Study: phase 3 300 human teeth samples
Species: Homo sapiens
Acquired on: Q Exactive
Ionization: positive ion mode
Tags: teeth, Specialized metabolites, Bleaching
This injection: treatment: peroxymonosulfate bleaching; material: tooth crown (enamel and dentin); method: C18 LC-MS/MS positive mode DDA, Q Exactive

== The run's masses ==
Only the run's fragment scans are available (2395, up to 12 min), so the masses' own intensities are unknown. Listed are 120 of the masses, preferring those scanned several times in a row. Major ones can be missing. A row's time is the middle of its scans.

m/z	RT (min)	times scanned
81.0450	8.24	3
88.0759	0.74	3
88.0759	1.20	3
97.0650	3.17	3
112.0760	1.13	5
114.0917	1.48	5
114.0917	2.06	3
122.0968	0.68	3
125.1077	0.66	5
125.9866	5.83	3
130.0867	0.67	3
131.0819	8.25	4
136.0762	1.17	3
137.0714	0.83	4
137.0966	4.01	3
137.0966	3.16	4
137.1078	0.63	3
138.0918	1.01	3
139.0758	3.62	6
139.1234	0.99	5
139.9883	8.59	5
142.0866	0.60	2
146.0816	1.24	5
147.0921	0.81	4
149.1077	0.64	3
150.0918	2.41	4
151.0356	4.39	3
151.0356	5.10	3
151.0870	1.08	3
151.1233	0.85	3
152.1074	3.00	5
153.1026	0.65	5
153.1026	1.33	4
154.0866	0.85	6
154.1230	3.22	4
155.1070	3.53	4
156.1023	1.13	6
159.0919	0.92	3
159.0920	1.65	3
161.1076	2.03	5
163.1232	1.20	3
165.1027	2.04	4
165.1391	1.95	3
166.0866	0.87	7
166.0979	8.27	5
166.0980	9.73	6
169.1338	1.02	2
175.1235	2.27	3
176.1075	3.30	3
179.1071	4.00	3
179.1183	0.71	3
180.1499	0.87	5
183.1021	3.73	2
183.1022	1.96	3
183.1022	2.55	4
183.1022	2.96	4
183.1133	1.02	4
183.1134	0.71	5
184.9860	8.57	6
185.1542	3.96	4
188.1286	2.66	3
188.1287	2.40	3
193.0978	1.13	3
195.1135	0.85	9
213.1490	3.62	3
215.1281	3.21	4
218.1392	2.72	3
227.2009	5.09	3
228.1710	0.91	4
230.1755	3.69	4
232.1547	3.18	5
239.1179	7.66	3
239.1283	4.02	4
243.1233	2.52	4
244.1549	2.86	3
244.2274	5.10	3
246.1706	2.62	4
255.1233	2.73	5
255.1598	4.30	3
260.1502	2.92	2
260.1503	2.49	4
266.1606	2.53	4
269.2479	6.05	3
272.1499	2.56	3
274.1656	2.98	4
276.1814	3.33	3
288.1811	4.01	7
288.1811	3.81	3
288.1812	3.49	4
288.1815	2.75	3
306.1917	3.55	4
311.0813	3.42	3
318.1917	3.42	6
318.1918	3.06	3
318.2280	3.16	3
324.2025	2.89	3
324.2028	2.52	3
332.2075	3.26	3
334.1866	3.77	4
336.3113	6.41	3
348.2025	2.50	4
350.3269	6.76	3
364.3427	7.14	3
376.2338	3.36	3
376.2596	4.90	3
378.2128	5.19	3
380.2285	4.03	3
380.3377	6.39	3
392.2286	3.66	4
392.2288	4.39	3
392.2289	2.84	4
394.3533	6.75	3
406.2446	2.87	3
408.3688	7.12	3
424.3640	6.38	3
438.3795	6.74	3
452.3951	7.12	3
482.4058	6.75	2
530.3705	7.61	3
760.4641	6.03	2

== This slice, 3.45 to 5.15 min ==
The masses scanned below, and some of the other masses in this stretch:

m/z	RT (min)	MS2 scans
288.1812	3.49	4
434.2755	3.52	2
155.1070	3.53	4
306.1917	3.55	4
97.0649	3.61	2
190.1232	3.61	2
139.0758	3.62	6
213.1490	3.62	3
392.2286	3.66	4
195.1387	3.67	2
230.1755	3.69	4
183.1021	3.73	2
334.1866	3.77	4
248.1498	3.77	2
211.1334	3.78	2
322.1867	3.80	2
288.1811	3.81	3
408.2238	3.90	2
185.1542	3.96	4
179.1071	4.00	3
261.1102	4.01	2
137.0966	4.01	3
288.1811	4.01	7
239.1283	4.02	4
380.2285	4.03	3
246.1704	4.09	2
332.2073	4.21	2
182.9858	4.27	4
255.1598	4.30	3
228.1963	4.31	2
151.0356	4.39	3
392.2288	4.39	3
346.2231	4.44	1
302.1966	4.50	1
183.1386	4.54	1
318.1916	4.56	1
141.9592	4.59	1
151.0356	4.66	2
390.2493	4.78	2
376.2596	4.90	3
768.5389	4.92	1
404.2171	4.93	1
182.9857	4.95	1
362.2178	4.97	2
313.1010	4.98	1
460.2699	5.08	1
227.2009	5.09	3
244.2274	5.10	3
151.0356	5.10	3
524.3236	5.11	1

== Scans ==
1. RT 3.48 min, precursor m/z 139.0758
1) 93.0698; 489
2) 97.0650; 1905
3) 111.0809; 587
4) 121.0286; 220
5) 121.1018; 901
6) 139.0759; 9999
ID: The ion is C8H11O2+. Estimated probability 1.00.
Assigned peaks:
- m/z 93.0698 C7H9+ loss of CH2O2
- m/z 97.0650 C6H9O+ loss of C2H2O
- m/z 111.0809 C7H11O+ loss of CO
- m/z 139.0759 C8H11O2+ precursor
Structure candidates for C8H10O2 [M+H]+, most likely first:
- Anisyl alcohol, COc1ccc(CO)cc1 (5%)
- [(E)-hex-2-en-4-ynyl] acetate, CC#CC=CCOC(C)=O (4%)
- 3-Acetyl-2,5-dimethylfuran, CC(=O)c1cc(C)oc1C (3%)
- none of these (88%)

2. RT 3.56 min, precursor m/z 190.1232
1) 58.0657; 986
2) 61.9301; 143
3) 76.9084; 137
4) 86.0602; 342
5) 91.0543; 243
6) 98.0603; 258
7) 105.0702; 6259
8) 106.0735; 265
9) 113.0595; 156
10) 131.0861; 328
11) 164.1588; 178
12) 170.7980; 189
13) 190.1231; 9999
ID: Ion C12H16NO+, likely [M+H]+ of C12H15NO; structure open. Estimated probability 0.86.
Assigned peaks:
- m/z 58.0657 C3H8N+ loss of C9H8O
- m/z 86.0602 C4H8NO+ loss of C8H8
- m/z 98.0603 C5H8NO+ loss of C7H8
- m/z 105.0702 C8H9+ loss of C4H7NO
- m/z 131.0861 C10H11+ loss of C2H5NO
- m/z 190.1231 C12H16NO+ precursor
Structure candidates, most likely first:
- 1-(2-phenylethyl)pyrrolidin-2-one, O=C1CCCN1CCc1ccccc1 as [M+H]+ (6%)
- 4-(2-phenylethylamino)butanoic acid, O=C(O)CCCNCCc1ccccc1 as [M+H-H2O]+ (5%)
- none of these (89%)

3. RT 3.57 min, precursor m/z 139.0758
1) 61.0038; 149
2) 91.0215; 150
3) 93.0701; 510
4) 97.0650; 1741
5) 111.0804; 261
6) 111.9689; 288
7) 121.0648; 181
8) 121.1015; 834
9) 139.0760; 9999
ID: The ion is C8H11O2+. Estimated probability 1.00.
Assigned peaks:
- m/z 93.0701 C7H9+ loss of CH2O2
- m/z 97.0650 C6H9O+ loss of C2H2O
- m/z 111.0804 C7H11O+ loss of CO
- m/z 121.0648 C8H9O+ loss of H2O
- m/z 139.0760 C8H11O2+ precursor
Structure candidates for C8H10O2 [M+H]+, most likely first:
- Anisyl alcohol, COc1ccc(CO)cc1 (5%)
- [(E)-hex-2-en-4-ynyl] acetate, CC#CC=CCOC(C)=O (4%)
- 3-Acetyl-2,5-dimethylfuran, CC(=O)c1cc(C)oc1C (3%)
- none of these (88%)

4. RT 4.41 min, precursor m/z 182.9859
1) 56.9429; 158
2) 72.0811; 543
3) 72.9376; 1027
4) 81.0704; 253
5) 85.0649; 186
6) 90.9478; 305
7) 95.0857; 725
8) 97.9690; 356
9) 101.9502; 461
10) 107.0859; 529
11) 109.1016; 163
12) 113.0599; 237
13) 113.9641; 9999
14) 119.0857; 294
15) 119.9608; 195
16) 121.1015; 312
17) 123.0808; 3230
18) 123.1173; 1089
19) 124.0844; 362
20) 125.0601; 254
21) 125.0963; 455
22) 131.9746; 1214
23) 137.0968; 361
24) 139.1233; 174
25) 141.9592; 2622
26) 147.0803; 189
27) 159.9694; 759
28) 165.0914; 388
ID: Likely iron adduct ion: FeC5H7N2O2+. Estimated probability 0.75.

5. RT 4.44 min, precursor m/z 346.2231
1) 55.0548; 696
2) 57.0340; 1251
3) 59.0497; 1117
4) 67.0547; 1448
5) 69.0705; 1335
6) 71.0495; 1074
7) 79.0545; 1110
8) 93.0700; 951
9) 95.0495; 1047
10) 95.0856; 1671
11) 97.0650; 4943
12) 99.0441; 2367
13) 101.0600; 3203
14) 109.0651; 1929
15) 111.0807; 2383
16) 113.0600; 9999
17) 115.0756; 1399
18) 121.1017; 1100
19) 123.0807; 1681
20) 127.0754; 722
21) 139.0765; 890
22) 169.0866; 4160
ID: Ion C17H32NO6+, likely [M+NH4]+ of C17H28O6; structure open. Estimated probability 0.84.
Assigned peaks:
- m/z 55.0548 C4H7+
- m/z 57.0340 C3H5O+
- m/z 59.0497 C3H7O+
- m/z 67.0547 C5H7+
- m/z 69.0705 C5H9+
- m/z 71.0495 C4H7O+
- m/z 79.0545 C6H7+
- m/z 93.0700 C7H9+
- m/z 95.0495 C6H7O+
- m/z 95.0856 C7H11+
- m/z 97.0650 C6H9O+
- m/z 99.0441 C5H7O2+
- m/z 101.0600 C5H9O2+
- m/z 109.0651 C7H9O+
- m/z 111.0807 C7H11O+
- m/z 113.0600 C6H9O2+
- m/z 115.0756 C6H11O2+
- m/z 121.1017 C9H13+
- m/z 127.0754 C7H11O2+
- m/z 139.0765 C8H11O2+
- m/z 169.0866 C9H13O3+ loss of C8H19NO3

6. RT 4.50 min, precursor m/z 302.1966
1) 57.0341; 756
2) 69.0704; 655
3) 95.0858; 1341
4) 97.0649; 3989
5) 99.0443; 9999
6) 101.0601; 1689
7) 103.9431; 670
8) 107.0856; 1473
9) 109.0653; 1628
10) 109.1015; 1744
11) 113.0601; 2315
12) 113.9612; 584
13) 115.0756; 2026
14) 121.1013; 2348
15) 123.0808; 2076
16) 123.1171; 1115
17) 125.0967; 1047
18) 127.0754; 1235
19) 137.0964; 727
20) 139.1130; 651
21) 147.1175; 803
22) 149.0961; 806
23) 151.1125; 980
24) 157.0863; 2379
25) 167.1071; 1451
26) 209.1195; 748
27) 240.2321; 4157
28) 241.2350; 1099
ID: Ion C15H28NO5+, likely [M+NH4]+ of C15H24O5; structure open. Estimated probability 0.90.
Assigned peaks:
- m/z 57.0341 C3H5O+
- m/z 69.0704 C5H9+
- m/z 95.0858 C7H11+
- m/z 97.0649 C6H9O+
- m/z 99.0443 C5H7O2+
- m/z 101.0601 C5H9O2+
- m/z 107.0856 C8H11+ loss of C7H17NO5
- m/z 109.0653 C7H9O+ loss of C8H19NO4
- m/z 109.1015 C8H13+ loss of C7H15NO5
- m/z 113.0601 C6H9O2+ loss of C9H19NO3
- m/z 115.0756 C6H11O2+ loss of C9H17NO3
- m/z 121.1013 C9H13+ loss of C6H15NO5
- m/z 123.1171 C9H15+ loss of C6H13NO5
- m/z 125.0967 C8H13O+ loss of C7H15NO4
- m/z 127.0754 C7H11O2+ loss of C8H17NO3
- m/z 137.0964 C9H13O+ loss of C6H15NO4
- m/z 139.1130 C9H15O+ loss of C6H13NO4
- m/z 147.1175 C11H15+
- m/z 149.0961 C10H13O+
- m/z 151.1125 C10H15O+ loss of C5H13NO4
- m/z 157.0863 C8H13O3+ loss of C7H15NO2
- m/z 167.1071 C10H15O2+ loss of C5H13NO3

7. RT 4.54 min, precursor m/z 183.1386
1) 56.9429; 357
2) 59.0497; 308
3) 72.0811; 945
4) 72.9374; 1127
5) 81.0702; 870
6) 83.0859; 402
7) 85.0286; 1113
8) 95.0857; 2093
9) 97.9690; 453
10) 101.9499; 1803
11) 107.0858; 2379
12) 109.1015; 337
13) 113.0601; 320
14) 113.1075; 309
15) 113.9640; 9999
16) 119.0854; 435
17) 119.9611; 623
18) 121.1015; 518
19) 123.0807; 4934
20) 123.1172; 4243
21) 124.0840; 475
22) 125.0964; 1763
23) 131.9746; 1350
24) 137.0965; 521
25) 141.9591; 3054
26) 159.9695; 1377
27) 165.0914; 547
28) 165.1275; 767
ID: Ion C11H19O2+, likely [M+H]+ of C11H18O2; structure open. Much of the strong signal is not assigned to this ion.

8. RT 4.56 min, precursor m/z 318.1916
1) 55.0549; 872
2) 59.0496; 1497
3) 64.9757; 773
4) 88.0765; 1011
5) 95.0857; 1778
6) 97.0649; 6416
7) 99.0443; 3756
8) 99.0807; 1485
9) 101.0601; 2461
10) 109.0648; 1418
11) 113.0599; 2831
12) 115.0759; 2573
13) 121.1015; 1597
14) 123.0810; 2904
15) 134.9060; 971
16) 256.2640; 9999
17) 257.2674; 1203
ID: Ion C15H28NO6+, likely [M+NH4]+ of C15H24O6; structure open. A better scan would help confirm this. Estimated probability 0.78.
Assigned peaks:
- m/z 55.0549 C4H7+
- m/z 59.0496 C3H7O+
- m/z 95.0857 C7H11+
- m/z 97.0649 C6H9O+
- m/z 99.0443 C5H7O2+
- m/z 99.0807 C6H11O+
- m/z 101.0601 C5H9O2+
- m/z 109.0648 C7H9O+
- m/z 113.0599 C6H9O2+
- m/z 115.0759 C6H11O2+
- m/z 121.1015 C9H13+ loss of C6H15NO6

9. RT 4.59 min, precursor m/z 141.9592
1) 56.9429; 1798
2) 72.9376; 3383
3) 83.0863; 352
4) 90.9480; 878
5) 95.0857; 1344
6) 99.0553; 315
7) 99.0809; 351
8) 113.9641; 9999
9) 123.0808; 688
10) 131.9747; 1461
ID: Reads as inorganic or metal-containing ion. Estimated probability 0.80.

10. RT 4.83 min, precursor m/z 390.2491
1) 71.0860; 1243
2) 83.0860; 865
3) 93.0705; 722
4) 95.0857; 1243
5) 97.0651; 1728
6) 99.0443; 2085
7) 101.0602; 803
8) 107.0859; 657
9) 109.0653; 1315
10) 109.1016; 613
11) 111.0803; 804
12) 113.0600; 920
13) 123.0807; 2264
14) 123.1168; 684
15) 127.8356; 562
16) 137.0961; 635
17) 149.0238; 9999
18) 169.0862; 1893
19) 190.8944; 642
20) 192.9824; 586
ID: Tentative composition C19H36NO7+. Estimated probability 0.81.
Assigned peaks:
- m/z 71.0860 C5H11+
- m/z 83.0860 C6H11+
- m/z 93.0705 C7H9+
- m/z 95.0857 C7H11+
- m/z 97.0651 C6H9O+
- m/z 99.0443 C5H7O2+
- m/z 101.0602 C5H9O2+
- m/z 107.0859 C8H11+
- m/z 109.0653 C7H9O+
- m/z 109.1016 C8H13+
- m/z 111.0803 C7H11O+
- m/z 113.0600 C6H9O2+
- m/z 123.1168 C9H15+
- m/z 137.0961 C9H13O+
- m/z 149.0238 C8H5O3+
- m/z 169.0862 C9H13O3+

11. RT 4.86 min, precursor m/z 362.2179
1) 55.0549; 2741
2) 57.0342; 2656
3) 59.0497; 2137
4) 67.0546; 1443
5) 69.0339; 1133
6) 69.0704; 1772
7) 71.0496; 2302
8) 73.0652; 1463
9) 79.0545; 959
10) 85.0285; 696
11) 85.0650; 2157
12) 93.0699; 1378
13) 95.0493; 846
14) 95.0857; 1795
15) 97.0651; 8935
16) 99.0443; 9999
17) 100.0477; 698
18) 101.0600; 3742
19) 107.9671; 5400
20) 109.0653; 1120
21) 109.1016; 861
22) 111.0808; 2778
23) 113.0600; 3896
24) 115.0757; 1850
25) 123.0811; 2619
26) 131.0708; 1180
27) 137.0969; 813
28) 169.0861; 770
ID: Tentative composition C17H32NO7+. Estimated probability 0.67.
Assigned peaks:
- m/z 55.0549 C4H7+
- m/z 57.0342 C3H5O+
- m/z 59.0497 C3H7O+
- m/z 67.0546 C5H7+
- m/z 69.0339 C4H5O+
- m/z 69.0704 C5H9+
- m/z 71.0496 C4H7O+
- m/z 73.0652 C4H9O+
- m/z 79.0545 C6H7+
- m/z 85.0285 C4H5O2+
- m/z 85.0650 C5H9O+
- m/z 93.0699 C7H9+
- m/z 95.0493 C6H7O+
- m/z 95.0857 C7H11+
- m/z 97.0651 C6H9O+
- m/z 99.0443 C5H7O2+
- m/z 101.0600 C5H9O2+
- m/z 109.0653 C7H9O+
- m/z 109.1016 C8H13+
- m/z 111.0808 C7H11O+
- m/z 113.0600 C6H9O2+
- m/z 115.0757 C6H11O2+
- m/z 131.0708 C6H11O3+
- m/z 137.0969 C9H13O+
- m/z 169.0861 C9H13O3+ loss of C8H19NO4

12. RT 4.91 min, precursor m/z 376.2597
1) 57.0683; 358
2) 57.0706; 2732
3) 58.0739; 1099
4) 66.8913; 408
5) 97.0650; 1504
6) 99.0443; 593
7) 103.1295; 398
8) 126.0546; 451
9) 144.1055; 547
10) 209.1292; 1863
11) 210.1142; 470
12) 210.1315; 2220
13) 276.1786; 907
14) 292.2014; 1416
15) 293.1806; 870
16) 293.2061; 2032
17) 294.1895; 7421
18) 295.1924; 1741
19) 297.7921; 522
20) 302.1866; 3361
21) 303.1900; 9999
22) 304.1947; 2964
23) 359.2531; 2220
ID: The ion is C21H34N3O3+. A better scan would help confirm this. Much of the strong signal is not assigned to this ion.

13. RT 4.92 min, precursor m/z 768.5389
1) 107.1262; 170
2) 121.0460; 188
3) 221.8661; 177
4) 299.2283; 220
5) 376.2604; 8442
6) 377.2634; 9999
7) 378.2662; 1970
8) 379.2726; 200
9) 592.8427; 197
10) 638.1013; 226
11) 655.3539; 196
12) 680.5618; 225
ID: Likely CC(C)(C)C(=O)Nc1cc(NC(=O)C(C)(C)C)cc(NC(=O)C(C)(C)C)c1 (C21H33N3O3, [2M+NH4]+). This ion alone may not settle the call. Estimated probability 0.71.
Assigned peaks:
- m/z 376.2604 C21H34N3O3+

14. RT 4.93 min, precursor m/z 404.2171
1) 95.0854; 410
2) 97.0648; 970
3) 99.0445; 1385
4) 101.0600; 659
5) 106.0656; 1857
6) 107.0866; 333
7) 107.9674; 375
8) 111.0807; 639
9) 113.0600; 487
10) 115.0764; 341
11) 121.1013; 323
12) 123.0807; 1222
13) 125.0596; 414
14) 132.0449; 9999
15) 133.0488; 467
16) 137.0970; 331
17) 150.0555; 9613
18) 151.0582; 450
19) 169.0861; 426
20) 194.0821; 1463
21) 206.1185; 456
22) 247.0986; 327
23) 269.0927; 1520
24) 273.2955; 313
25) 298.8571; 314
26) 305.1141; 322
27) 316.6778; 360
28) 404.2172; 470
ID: Fragments with one fitting formula: 111.0807 C7H11O+, 106.0656 C7H8N+, 101.0600 C5H9O2+, 99.0445 C5H7O2+, 97.0648 C6H9O+.

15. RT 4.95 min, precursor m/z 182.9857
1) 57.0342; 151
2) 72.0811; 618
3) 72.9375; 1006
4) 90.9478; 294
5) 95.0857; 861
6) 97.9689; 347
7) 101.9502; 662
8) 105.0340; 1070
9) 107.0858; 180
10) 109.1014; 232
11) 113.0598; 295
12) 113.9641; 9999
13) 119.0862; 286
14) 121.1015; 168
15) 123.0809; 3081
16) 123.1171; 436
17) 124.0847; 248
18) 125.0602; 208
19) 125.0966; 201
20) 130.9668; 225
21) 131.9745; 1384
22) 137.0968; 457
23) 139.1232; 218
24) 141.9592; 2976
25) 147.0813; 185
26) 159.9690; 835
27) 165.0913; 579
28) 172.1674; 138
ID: Likely iron adduct ion: FeC5H7N2O2+. Estimated probability 0.75.

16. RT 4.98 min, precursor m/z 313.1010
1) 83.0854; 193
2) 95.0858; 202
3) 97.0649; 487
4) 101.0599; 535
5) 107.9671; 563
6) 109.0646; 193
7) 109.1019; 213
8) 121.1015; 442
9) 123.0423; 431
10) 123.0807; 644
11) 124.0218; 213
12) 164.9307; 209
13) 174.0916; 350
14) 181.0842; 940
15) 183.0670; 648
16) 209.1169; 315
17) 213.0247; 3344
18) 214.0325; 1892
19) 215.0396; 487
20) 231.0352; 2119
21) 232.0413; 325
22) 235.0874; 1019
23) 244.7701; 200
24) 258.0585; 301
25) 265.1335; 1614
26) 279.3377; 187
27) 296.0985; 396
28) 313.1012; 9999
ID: Ranked ion formulas (unconfirmed): C17H17N2O2S+ 0.61; C11H18N2NaO7+ 0.24. Top candidate: [M+H]+ of C17H16N2O2S. If C17H17N2O2S+: peaks explained: 265.1335 C17H17N2O+, 258.0585 C14H12NO2S+, 235.0874 C15H11N2O+, 214.0325 C12H8NOS+, 174.0916 C11H12NO+, 124.0218 C6H6NS+, 121.1015 C9H13+, 109.0646 C7H9O+, 101.0599 C5H9O2+, 97.0649 C6H9O+, 95.0858 C7H11+, 83.0854 C6H11+.

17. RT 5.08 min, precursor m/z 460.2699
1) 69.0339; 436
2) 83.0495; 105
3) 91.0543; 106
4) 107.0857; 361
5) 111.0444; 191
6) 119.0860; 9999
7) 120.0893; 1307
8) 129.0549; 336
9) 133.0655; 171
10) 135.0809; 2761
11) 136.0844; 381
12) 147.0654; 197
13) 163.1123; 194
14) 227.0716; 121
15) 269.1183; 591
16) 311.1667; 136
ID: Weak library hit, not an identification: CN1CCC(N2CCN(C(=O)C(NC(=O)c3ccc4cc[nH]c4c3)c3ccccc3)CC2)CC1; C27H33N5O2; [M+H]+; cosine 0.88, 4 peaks. Fragments with one fitting formula: 135.0809 C9H11O+, 119.0860 C9H11+.

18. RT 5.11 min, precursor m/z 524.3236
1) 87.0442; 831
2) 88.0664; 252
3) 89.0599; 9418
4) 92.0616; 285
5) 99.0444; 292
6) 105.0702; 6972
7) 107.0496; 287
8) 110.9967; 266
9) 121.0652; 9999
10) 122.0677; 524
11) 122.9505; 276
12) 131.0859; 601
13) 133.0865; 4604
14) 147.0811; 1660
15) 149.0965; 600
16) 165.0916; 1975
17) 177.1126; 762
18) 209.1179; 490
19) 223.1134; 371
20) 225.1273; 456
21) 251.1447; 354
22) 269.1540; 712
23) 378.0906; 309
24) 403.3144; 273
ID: Tentative composition C28H46NO8+. Estimated probability 0.57.
Assigned peaks:
- m/z 87.0442 C4H7O2+
- m/z 105.0702 C8H9+
- m/z 121.0652 C8H9O+
- m/z 131.0859 C10H11+
- m/z 147.0811 C10H11O+
- m/z 149.0965 C10H13O+
- m/z 165.0916 C10H13O2+
- m/z 209.1179 C12H17O3+
- m/z 225.1273 C16H17O+
- m/z 269.1540 C18H21O2+

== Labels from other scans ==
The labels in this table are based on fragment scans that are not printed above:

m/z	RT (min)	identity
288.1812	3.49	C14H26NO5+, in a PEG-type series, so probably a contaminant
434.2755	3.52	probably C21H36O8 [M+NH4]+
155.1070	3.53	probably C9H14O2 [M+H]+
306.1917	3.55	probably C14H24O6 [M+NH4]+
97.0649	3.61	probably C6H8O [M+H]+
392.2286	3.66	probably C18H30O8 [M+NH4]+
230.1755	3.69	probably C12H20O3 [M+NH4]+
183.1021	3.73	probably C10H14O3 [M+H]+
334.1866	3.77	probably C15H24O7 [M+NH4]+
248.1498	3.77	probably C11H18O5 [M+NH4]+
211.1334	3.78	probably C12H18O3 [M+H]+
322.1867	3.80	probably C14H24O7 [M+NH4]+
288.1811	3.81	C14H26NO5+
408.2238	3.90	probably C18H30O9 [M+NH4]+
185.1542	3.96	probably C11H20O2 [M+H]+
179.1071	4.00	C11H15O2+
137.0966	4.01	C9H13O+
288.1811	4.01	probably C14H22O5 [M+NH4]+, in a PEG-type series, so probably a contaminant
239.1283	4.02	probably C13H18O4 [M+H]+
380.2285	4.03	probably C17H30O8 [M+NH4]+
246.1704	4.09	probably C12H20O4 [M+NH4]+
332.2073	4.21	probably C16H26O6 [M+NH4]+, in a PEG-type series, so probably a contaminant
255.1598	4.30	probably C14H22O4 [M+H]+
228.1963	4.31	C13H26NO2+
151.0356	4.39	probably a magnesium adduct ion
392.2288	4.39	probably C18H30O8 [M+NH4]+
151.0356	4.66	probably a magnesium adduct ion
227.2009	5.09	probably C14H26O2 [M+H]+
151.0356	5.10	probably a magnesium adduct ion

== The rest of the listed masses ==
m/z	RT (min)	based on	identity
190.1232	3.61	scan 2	probably C12H15NO [M+H]+
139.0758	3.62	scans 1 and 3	C8H11O2+
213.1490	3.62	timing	probably [M+H]+ of the molecule that gives 230.1755 (C12H20O3)
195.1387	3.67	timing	probably [M+H-H2O]+ of the molecule that gives 230.1755 (C12H20O3)
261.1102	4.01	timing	probably [M+Na]+ of the molecule that gives 239.1283 (C13H18O4)
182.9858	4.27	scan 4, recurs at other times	probably an iron adduct ion (perhaps background, or a peak's tail)
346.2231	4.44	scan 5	probably C17H28O6 [M+NH4]+
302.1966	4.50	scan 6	probably C15H24O5 [M+NH4]+
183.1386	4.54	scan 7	probably C11H18O2 [M+H]+ (the spectrum may be mixed)
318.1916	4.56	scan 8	probably C15H24O6 [M+NH4]+
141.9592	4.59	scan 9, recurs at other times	probably an inorganic or metal-containing ion (perhaps background, or a peak's tail)
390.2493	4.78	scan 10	tentatively C19H36NO7+
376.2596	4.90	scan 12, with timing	probably [M+H]+ of the molecule that gives 768.5389 (C21H33N3O3), usually a lab contaminant
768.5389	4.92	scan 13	likely CC(C)(C)C(=O)Nc1cc(NC(=O)C(C)(C)C)cc(NC(=O)C(C)(C)C)c1, C21H33N3O3 [2M+NH4]+, usually a lab contaminant
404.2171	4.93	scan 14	unknown
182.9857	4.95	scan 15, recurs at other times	probably an iron adduct ion (perhaps background, or a peak's tail)
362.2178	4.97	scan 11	tentatively C17H32NO7+
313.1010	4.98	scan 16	unknown
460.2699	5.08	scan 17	unknown
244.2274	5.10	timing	probably [M+NH4]+ of the molecule that gives 227.2009 (C14H26O2)
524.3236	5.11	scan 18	tentatively C28H46NO8+, in a PEG-type series, so probably a contaminant

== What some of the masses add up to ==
- At 3.69 min, 3 masses probably come from one molecule, C12H20O3: 230.1755 [M+NH4]+, 213.1490 [M+H]+ and 195.1387 [M+H-H2O]+.
- At 4.02 min, 2 masses probably come from one molecule, C13H18O4: 239.1283 [M+H]+ and 261.1102 [M+Na]+.
- At 4.92 min, 2 masses probably come from one molecule, likely CC(C)(C)C(=O)Nc1cc(NC(=O)C(C)(C)C)cc(NC(=O)C(C)(C)C)c1 (C21H33N3O3), usually a lab contaminant: 768.5389 [2M+NH4]+ and 376.2596 [M+H]+.
- At 5.09 min, 2 masses probably come from one molecule, C14H26O2: 227.2009 [M+H]+ and 244.2274 [M+NH4]+.